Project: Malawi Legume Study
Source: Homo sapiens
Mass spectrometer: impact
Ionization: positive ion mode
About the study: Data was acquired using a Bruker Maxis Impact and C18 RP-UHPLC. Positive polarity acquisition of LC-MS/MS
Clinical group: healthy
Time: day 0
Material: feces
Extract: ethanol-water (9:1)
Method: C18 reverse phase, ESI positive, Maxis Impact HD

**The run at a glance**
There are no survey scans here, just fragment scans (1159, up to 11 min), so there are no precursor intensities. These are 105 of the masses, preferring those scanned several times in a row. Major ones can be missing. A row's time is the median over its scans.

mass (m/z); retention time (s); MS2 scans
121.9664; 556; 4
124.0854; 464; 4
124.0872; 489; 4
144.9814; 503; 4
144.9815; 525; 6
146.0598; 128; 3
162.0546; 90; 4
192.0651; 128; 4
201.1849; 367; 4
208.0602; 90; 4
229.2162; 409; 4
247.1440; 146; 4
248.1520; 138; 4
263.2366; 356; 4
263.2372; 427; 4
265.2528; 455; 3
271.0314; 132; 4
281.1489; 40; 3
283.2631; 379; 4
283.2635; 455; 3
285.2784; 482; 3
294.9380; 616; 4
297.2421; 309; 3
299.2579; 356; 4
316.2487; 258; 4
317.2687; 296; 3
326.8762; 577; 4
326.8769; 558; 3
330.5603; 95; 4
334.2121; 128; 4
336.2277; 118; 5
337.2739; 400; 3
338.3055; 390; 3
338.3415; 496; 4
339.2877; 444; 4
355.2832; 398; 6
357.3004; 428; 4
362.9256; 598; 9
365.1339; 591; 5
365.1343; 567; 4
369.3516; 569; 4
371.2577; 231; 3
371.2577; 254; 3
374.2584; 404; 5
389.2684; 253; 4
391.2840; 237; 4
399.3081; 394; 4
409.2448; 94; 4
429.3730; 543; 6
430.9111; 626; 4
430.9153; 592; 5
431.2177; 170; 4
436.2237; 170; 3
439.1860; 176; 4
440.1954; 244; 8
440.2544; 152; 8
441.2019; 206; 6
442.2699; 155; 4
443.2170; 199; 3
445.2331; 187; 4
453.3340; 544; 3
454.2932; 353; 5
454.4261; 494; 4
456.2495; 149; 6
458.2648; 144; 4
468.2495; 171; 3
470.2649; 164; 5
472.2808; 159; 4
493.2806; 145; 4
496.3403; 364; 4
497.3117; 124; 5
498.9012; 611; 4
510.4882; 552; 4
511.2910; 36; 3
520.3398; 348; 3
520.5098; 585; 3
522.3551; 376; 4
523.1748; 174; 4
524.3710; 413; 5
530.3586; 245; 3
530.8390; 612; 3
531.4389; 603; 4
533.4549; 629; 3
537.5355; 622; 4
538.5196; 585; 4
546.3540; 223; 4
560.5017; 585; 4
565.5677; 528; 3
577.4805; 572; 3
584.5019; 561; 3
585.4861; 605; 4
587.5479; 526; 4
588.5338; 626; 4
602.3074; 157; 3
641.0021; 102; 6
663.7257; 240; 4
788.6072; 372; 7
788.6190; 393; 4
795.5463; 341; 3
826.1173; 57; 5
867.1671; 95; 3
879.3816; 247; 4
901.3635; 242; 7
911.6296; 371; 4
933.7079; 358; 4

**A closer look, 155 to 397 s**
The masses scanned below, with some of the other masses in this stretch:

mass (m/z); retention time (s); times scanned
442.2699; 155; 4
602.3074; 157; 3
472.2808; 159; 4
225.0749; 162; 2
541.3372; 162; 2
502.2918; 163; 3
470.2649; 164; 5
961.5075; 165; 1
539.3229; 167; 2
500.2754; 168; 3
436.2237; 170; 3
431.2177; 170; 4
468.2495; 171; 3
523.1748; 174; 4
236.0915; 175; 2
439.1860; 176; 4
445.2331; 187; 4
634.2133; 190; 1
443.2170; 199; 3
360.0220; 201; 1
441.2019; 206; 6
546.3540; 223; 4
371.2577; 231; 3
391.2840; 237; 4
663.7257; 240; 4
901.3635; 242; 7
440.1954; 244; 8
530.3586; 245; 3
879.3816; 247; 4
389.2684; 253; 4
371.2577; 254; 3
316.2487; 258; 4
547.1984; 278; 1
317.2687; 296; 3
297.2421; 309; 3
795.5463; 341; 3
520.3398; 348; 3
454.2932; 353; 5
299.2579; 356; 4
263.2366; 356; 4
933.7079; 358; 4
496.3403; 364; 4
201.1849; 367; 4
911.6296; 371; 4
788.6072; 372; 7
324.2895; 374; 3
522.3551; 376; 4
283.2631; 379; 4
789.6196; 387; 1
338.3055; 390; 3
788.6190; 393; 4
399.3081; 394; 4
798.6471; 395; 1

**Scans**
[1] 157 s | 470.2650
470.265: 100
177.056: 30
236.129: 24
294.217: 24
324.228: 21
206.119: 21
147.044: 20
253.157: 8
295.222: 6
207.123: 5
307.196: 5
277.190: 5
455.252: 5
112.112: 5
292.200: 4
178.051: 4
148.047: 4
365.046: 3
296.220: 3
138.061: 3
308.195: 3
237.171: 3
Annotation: C26H36N3O5+; most likely C26H35N3O5 as [M+H]+. No structure assigned. Estimated probability 0.94. Likely class: Cinnamic acids and derivatives.
Peak assignments:
112.112 = C7H14N+
147.044 = C9H7O2+
178.051 = C9H8NO3+
236.129 = C13H18NO3+
253.157 = C16H19N3+•
294.217 = C16H28N3O2+
324.228 = C17H30N3O3+
470.265 = C26H36N3O5+ (precursor)

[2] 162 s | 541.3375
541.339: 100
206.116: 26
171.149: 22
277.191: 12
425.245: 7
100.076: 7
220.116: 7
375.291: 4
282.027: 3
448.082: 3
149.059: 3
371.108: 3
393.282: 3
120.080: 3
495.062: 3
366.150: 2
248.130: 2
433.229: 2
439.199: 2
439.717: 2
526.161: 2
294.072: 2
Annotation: C30H45N4O5+; most likely C30H44N4O5 as [M+H]+. No structure assigned. Estimated probability 0.76. Likely class: Phenols. A better scan would help confirm this.
Possible structures for C30H44N4O5 [M+H]+ (probability):
CC(=O)NCCCNCCCCN(CCCNC(=O)CCc1ccc(O)cc1)C(=O)CCc1ccc(O)cc1 (in silico) (0.14)
none of these (0.86)
Peak assignments:
100.076 = C5H10NO+
149.059 = C7H7N3O+•
171.149 = C9H19N2O+
206.116 = C10H14N4O+•
277.191 = C16H25N2O2+
375.291 = C24H39O3+
425.245 = C25H33N2O4+
541.339 = C30H45N4O5+ (precursor)

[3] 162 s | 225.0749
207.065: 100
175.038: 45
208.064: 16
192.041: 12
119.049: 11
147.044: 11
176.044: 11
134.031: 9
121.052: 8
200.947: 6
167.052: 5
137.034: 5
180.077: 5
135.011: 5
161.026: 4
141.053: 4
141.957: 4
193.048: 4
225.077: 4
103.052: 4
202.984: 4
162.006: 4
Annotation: [M+H]+ of C11H12O5, probably Sinapic acid, COc1cc(C=CC(=O)O)cc(OC)c1O. Estimated probability 0.72. Likely class: Cinnamic acids and derivatives. A better scan would help confirm this.
Possible structures for C11H12O5 [M+H]+ (probability):
Sinapic acid, COc1cc(C=CC(=O)O)cc(OC)c1O (0.72)
3-(4-hydroxy-2,5-dimethoxyphenyl)prop-2-enoic acid, COc1cc(C=CC(=O)O)c(OC)cc1O (0.03)
3-(3,4-dihydroxy-5-methoxyphenyl)-2-methylprop-2-enoic acid, COc1cc(C=C(C)C(=O)O)cc(O)c1O (0.03)
none of these (0.22)
Peak assignments:
119.049 = C8H7O+
147.044 = C9H7O2+ coumaroyl acylium
207.065 = C11H11O4+
225.077 = C11H13O5+ (precursor)

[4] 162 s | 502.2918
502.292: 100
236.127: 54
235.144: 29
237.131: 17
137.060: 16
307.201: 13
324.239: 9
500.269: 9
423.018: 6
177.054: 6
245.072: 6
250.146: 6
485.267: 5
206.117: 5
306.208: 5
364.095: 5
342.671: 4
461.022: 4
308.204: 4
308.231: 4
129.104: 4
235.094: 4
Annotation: Best ion formula, uncertain: C27H40N3O6+. Estimated probability 0.52.
Peak assignments:
137.060 = C8H9O2+
177.054 = C10H9O3+
206.117 = C12H16NO2+
235.144 = C13H19N2O2+
236.127 = C13H18NO3+
245.072 = C16H9N2O+
250.146 = C17H18N2+•
306.208 = C18H28NO3+
307.201 = C17H27N2O3+
324.239 = C15H34NO6+
485.267 = C27H37N2O6+
502.292 = C27H40N3O6+ (precursor)

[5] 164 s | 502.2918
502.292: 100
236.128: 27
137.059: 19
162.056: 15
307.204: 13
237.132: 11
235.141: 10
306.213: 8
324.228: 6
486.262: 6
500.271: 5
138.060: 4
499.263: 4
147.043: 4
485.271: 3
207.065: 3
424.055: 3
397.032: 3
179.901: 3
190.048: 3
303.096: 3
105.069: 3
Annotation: Best ion formula, uncertain: C27H40N3O6+. A better scan would help confirm this. Estimated probability 0.78.
Peak assignments:
137.059 = C8H9O2+
147.043 = C7H5N3O+•
162.056 = C9H8NO2+
207.065 = C11H11O4+
236.128 = C13H18NO3+
307.204 = C20H25N3+•
324.228 = C17H30N3O3+
486.262 = C26H36N3O6+
502.292 = C27H40N3O6+ (precursor)

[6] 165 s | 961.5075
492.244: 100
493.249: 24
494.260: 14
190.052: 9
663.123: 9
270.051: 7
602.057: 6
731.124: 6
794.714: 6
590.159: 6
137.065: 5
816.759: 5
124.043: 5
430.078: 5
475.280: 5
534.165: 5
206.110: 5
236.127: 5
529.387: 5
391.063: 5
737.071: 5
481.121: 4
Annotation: Appears at about the same time as scan 1, and the two masses fit one molecule, C26H35N3O5, as [M+H]+ there and [2M+Na]+ here. The ion is then C52H70N6NaO10+.
Peak assignments:
270.051 = C13H8N3O4+

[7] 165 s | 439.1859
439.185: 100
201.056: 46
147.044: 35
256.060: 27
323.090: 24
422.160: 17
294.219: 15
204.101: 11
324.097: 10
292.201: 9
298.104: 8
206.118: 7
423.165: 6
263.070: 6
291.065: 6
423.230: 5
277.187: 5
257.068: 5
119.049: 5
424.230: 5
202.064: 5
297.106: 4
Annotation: Composition C24H27N2O6+; not identified further. A better scan would help confirm this.

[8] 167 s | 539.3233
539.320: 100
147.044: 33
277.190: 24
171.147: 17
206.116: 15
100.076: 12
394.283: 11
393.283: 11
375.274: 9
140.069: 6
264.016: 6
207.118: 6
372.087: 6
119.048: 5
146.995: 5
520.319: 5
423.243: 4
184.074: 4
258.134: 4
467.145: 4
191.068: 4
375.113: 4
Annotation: Low-mass fragments fit 100.076 C5H10NO+.

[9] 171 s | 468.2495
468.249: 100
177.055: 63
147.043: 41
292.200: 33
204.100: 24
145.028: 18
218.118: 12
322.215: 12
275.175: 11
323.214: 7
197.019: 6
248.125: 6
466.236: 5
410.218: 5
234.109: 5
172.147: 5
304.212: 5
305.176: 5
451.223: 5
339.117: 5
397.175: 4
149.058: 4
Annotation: C26H34N3O5+; most likely C26H33N3O5 as [M+H]+. No structure assigned. Estimated probability 0.97.
Possible structures for C26H33N3O5 [M+H]+ (probability):
COc1cc(C=CC(=O)N(CCCN)CCCCNC(=O)C=Cc2ccc(O)cc2)ccc1O (0.25)
COc1cc(C=CC(=O)NCCCCN(CCCN)C(=O)C=Cc2ccc(O)cc2)ccc1O (0.11)
COc1cc(C=CC(=O)NCCCNCCCCNC(=O)C=Cc2ccc(O)cc2)ccc1O (0.07)
COc1cc(C=CC(=O)NCCCCNCCCNC(=O)C=Cc2ccc(O)cc2)ccc1O (0.05)
COc1cc(C=CC(=O)N(CCCCNCCCN)C(=O)C=Cc2ccc(O)cc2)ccc1O (in silico) (0.03)
none of these (0.49)
Peak assignments:
147.043 = C7H5N3O+•
177.055 = C10H9O3+
197.019 = C7H5N2O5+
218.118 = C13H16NO2+
234.109 = C8H16N3O5+
248.125 = C9H18N3O5+
275.175 = C16H23N2O2+
305.176 = C18H25O4+
322.215 = C19H30O4+•
323.214 = C21H27N2O+
397.175 = C22H25N2O5+
451.223 = C26H31N2O5+
468.249 = C26H34N3O5+ (precursor)

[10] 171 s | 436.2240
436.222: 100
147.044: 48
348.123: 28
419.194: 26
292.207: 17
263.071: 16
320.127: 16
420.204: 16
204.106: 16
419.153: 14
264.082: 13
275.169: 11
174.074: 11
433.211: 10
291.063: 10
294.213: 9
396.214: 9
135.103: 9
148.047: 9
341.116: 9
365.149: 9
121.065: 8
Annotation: Best ion formula, uncertain: C25H30N3O4+. A better scan would help confirm this.

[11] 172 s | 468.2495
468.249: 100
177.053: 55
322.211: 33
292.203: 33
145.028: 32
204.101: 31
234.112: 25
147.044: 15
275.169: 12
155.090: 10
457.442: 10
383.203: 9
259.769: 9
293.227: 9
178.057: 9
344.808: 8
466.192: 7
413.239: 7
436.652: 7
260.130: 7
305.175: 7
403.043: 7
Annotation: Tentatively COc1cc(C=CC(=O)NCCCCNCCCNC(=O)C=Cc2ccc(O)cc2)ccc1O or a related isomer (C26H33N3O5, [M+H]+).

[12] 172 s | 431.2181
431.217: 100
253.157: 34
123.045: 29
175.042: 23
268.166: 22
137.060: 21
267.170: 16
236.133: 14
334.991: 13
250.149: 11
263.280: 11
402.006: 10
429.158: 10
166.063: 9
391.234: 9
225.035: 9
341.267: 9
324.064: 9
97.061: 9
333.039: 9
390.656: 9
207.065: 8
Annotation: Best ion formula, uncertain: C23H31N2O6+. A better scan would help confirm this.

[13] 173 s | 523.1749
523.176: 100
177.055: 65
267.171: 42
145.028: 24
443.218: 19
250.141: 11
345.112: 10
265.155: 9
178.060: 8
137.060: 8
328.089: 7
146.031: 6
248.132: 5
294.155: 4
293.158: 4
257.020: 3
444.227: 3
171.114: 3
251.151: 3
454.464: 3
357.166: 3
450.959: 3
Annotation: C24H31N2O9S+; most likely C24H30N2O9S as [M+H]+. No structure assigned. Estimated probability 0.91. Likely class: Cinnamic acids and derivatives. A better scan would help confirm this.
Possible structures for C24H30N2O9S [M+H]+ (probability):
COc1cc(CCC(=O)NCCCCNC(=O)C=Cc2ccc(OS(=O)(=O)O)c(OC)c2)ccc1O (in silico) (0.17)
none of these (0.83)
Peak assignments:
137.060 = C8H9O2+
145.028 = C9H5O2+
171.114 = C8H15N2O2+
177.055 = C10H9O3+
248.132 = C11H22NO3S+
265.155 = C14H21N2O3+
267.171 = C14H23N2O3+
293.158 = C17H25O2S+
294.155 = C12H24NO7+
357.166 = C16H25N2O7+
443.218 = C24H31N2O6+
523.176 = C24H31N2O9S+ (precursor)

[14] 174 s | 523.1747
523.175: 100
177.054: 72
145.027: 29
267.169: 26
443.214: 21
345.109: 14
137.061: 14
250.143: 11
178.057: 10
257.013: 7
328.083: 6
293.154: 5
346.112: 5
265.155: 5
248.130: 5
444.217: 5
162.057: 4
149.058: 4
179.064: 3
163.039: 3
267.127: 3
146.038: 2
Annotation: C24H31N2O9S+; most likely C24H30N2O9S as [M+H]+. No structure assigned.

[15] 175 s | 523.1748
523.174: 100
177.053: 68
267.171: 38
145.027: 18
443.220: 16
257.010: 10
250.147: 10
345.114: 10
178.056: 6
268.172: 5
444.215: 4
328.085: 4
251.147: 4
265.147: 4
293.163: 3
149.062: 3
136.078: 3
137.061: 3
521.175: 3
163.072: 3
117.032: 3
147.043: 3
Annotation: C24H31N2O9S+; most likely C24H30N2O9S as [M+H]+. No structure assigned.

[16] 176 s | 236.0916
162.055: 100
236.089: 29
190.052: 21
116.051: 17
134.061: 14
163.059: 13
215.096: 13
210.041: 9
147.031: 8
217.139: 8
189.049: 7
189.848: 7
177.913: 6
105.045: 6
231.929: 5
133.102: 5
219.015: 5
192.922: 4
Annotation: C12H14NO4+; most likely C12H13NO4 as [M+H]+. No structure assigned. A better scan would help confirm this. Estimated probability 0.90.
Peak assignments:
133.102 = C10H13+
162.055 = C9H8NO2+
236.089 = C12H14NO4+ (precursor)

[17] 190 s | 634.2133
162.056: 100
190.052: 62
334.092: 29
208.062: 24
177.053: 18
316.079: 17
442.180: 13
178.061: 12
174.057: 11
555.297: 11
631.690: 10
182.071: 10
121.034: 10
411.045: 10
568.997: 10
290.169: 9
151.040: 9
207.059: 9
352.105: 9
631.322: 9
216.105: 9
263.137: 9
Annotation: Best ion formula, uncertain: C29H38Cl2N7O3S+. Estimated probability 0.59.
Peak assignments:
177.053 = C6H5N6O+
207.059 = C10H11N2OS+
208.062 = C11H6N5+
216.105 = C10H18NO2S+
263.137 = C9H20ClN6O+
290.169 = C16H24N3S+
316.079 = C20H14NOS+
352.105 = C11H20Cl2N7O2+
411.045 = C17H17Cl2N4O2S+

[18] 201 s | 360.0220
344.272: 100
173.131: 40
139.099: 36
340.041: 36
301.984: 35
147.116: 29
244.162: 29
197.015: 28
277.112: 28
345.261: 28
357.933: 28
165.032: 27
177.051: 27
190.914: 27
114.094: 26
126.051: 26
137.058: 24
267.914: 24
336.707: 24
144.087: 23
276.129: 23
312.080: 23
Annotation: Unassigned.

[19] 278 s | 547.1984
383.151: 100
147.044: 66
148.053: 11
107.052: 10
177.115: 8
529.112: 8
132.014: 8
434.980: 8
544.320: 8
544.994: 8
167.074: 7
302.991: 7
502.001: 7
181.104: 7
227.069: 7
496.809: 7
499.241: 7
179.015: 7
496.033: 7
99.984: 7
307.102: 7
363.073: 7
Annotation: Tentative formulas, best first: C27H30F3N4O3S+, score 0.26.

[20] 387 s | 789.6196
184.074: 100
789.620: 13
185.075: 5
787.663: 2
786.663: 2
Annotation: Lipid PC 36:1 (C44H86NO8P, [M+H]+); chains and positions are not fixed. The selected precursor is its M+1 isotope peak. Estimated probability 0.90.

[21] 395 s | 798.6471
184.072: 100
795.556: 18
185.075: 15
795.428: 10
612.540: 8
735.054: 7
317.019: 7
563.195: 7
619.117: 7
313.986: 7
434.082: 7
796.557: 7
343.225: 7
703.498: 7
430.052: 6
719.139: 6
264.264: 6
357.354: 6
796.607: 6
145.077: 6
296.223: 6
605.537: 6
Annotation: Tentatively the lipid SM 40:4;O2 (C45H85N2O6P, [M+NH4]+). Estimated probability 0.59.
Peak assignments:
296.223 = C17H30NO3+
343.225 = C15H36O6P+
357.354 = C26H45+
605.537 = C34H74N2O4P+

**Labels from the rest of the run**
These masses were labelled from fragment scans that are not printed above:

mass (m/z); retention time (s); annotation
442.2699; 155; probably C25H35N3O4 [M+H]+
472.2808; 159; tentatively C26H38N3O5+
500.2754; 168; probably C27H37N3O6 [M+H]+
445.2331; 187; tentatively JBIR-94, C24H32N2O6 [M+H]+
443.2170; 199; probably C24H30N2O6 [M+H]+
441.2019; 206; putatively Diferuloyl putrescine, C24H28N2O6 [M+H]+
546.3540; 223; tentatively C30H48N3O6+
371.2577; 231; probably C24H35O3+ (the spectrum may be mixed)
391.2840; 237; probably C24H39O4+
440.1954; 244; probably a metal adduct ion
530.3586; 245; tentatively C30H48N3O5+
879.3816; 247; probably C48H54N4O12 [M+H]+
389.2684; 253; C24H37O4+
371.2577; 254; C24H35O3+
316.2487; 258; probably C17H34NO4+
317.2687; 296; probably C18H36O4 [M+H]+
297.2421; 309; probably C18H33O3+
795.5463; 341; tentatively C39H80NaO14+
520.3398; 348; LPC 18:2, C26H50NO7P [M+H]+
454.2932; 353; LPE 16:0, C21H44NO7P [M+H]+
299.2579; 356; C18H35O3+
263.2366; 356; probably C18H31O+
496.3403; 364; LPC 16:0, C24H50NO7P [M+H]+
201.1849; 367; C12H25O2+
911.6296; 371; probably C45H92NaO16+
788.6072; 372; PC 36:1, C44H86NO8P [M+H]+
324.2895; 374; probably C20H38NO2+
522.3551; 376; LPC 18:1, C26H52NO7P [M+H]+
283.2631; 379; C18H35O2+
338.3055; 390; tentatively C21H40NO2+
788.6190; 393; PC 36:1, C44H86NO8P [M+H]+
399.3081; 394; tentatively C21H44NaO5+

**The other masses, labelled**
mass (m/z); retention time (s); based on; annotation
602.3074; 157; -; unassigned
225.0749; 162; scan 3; likely Sinapic acid, C11H12O5 [M+H]+
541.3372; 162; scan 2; probably C30H44N4O5 [M+H]+
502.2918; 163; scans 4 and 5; tentatively C27H40N3O6+
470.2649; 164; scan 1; probably C26H35N3O5 [M+H]+
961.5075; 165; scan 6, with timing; probably [2M+Na]+ of the molecule that gives 470.2649 (C26H35N3O5)
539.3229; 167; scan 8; unassigned
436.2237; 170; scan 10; tentatively C25H30N3O4+
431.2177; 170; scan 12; tentatively C23H31N2O6+
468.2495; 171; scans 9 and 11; tentatively COc1cc(C=CC(=O)NCCCCNCCCNC(=O)C=Cc2ccc(O)cc2)ccc1O or an isomer, C26H33N3O5 [M+H]+
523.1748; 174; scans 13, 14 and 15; probably C24H30N2O9S [M+H]+
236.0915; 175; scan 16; probably C12H13NO4 [M+H]+
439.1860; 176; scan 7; probably C24H27N2O6+
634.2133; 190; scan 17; tentatively C29H38Cl2N7O3S+
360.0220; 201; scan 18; unassigned
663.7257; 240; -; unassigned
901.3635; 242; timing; probably [M+Na]+ of the molecule that gives 879.3816 (C48H54N4O12)
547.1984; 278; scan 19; unassigned
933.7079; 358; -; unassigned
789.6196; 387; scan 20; perhaps an isotope peak of C44H87NO8P+
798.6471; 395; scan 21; tentatively SM 40:4;O2, C45H85N2O6P [M+NH4]+

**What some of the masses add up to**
- At 164 s, 2 masses probably come from one molecule, C26H35N3O5: 470.2649 [M+H]+ and 961.5075 [2M+Na]+.
- At 247 s, 2 masses probably come from one molecule, C48H54N4O12: 879.3816 [M+H]+ and 901.3635 [M+Na]+.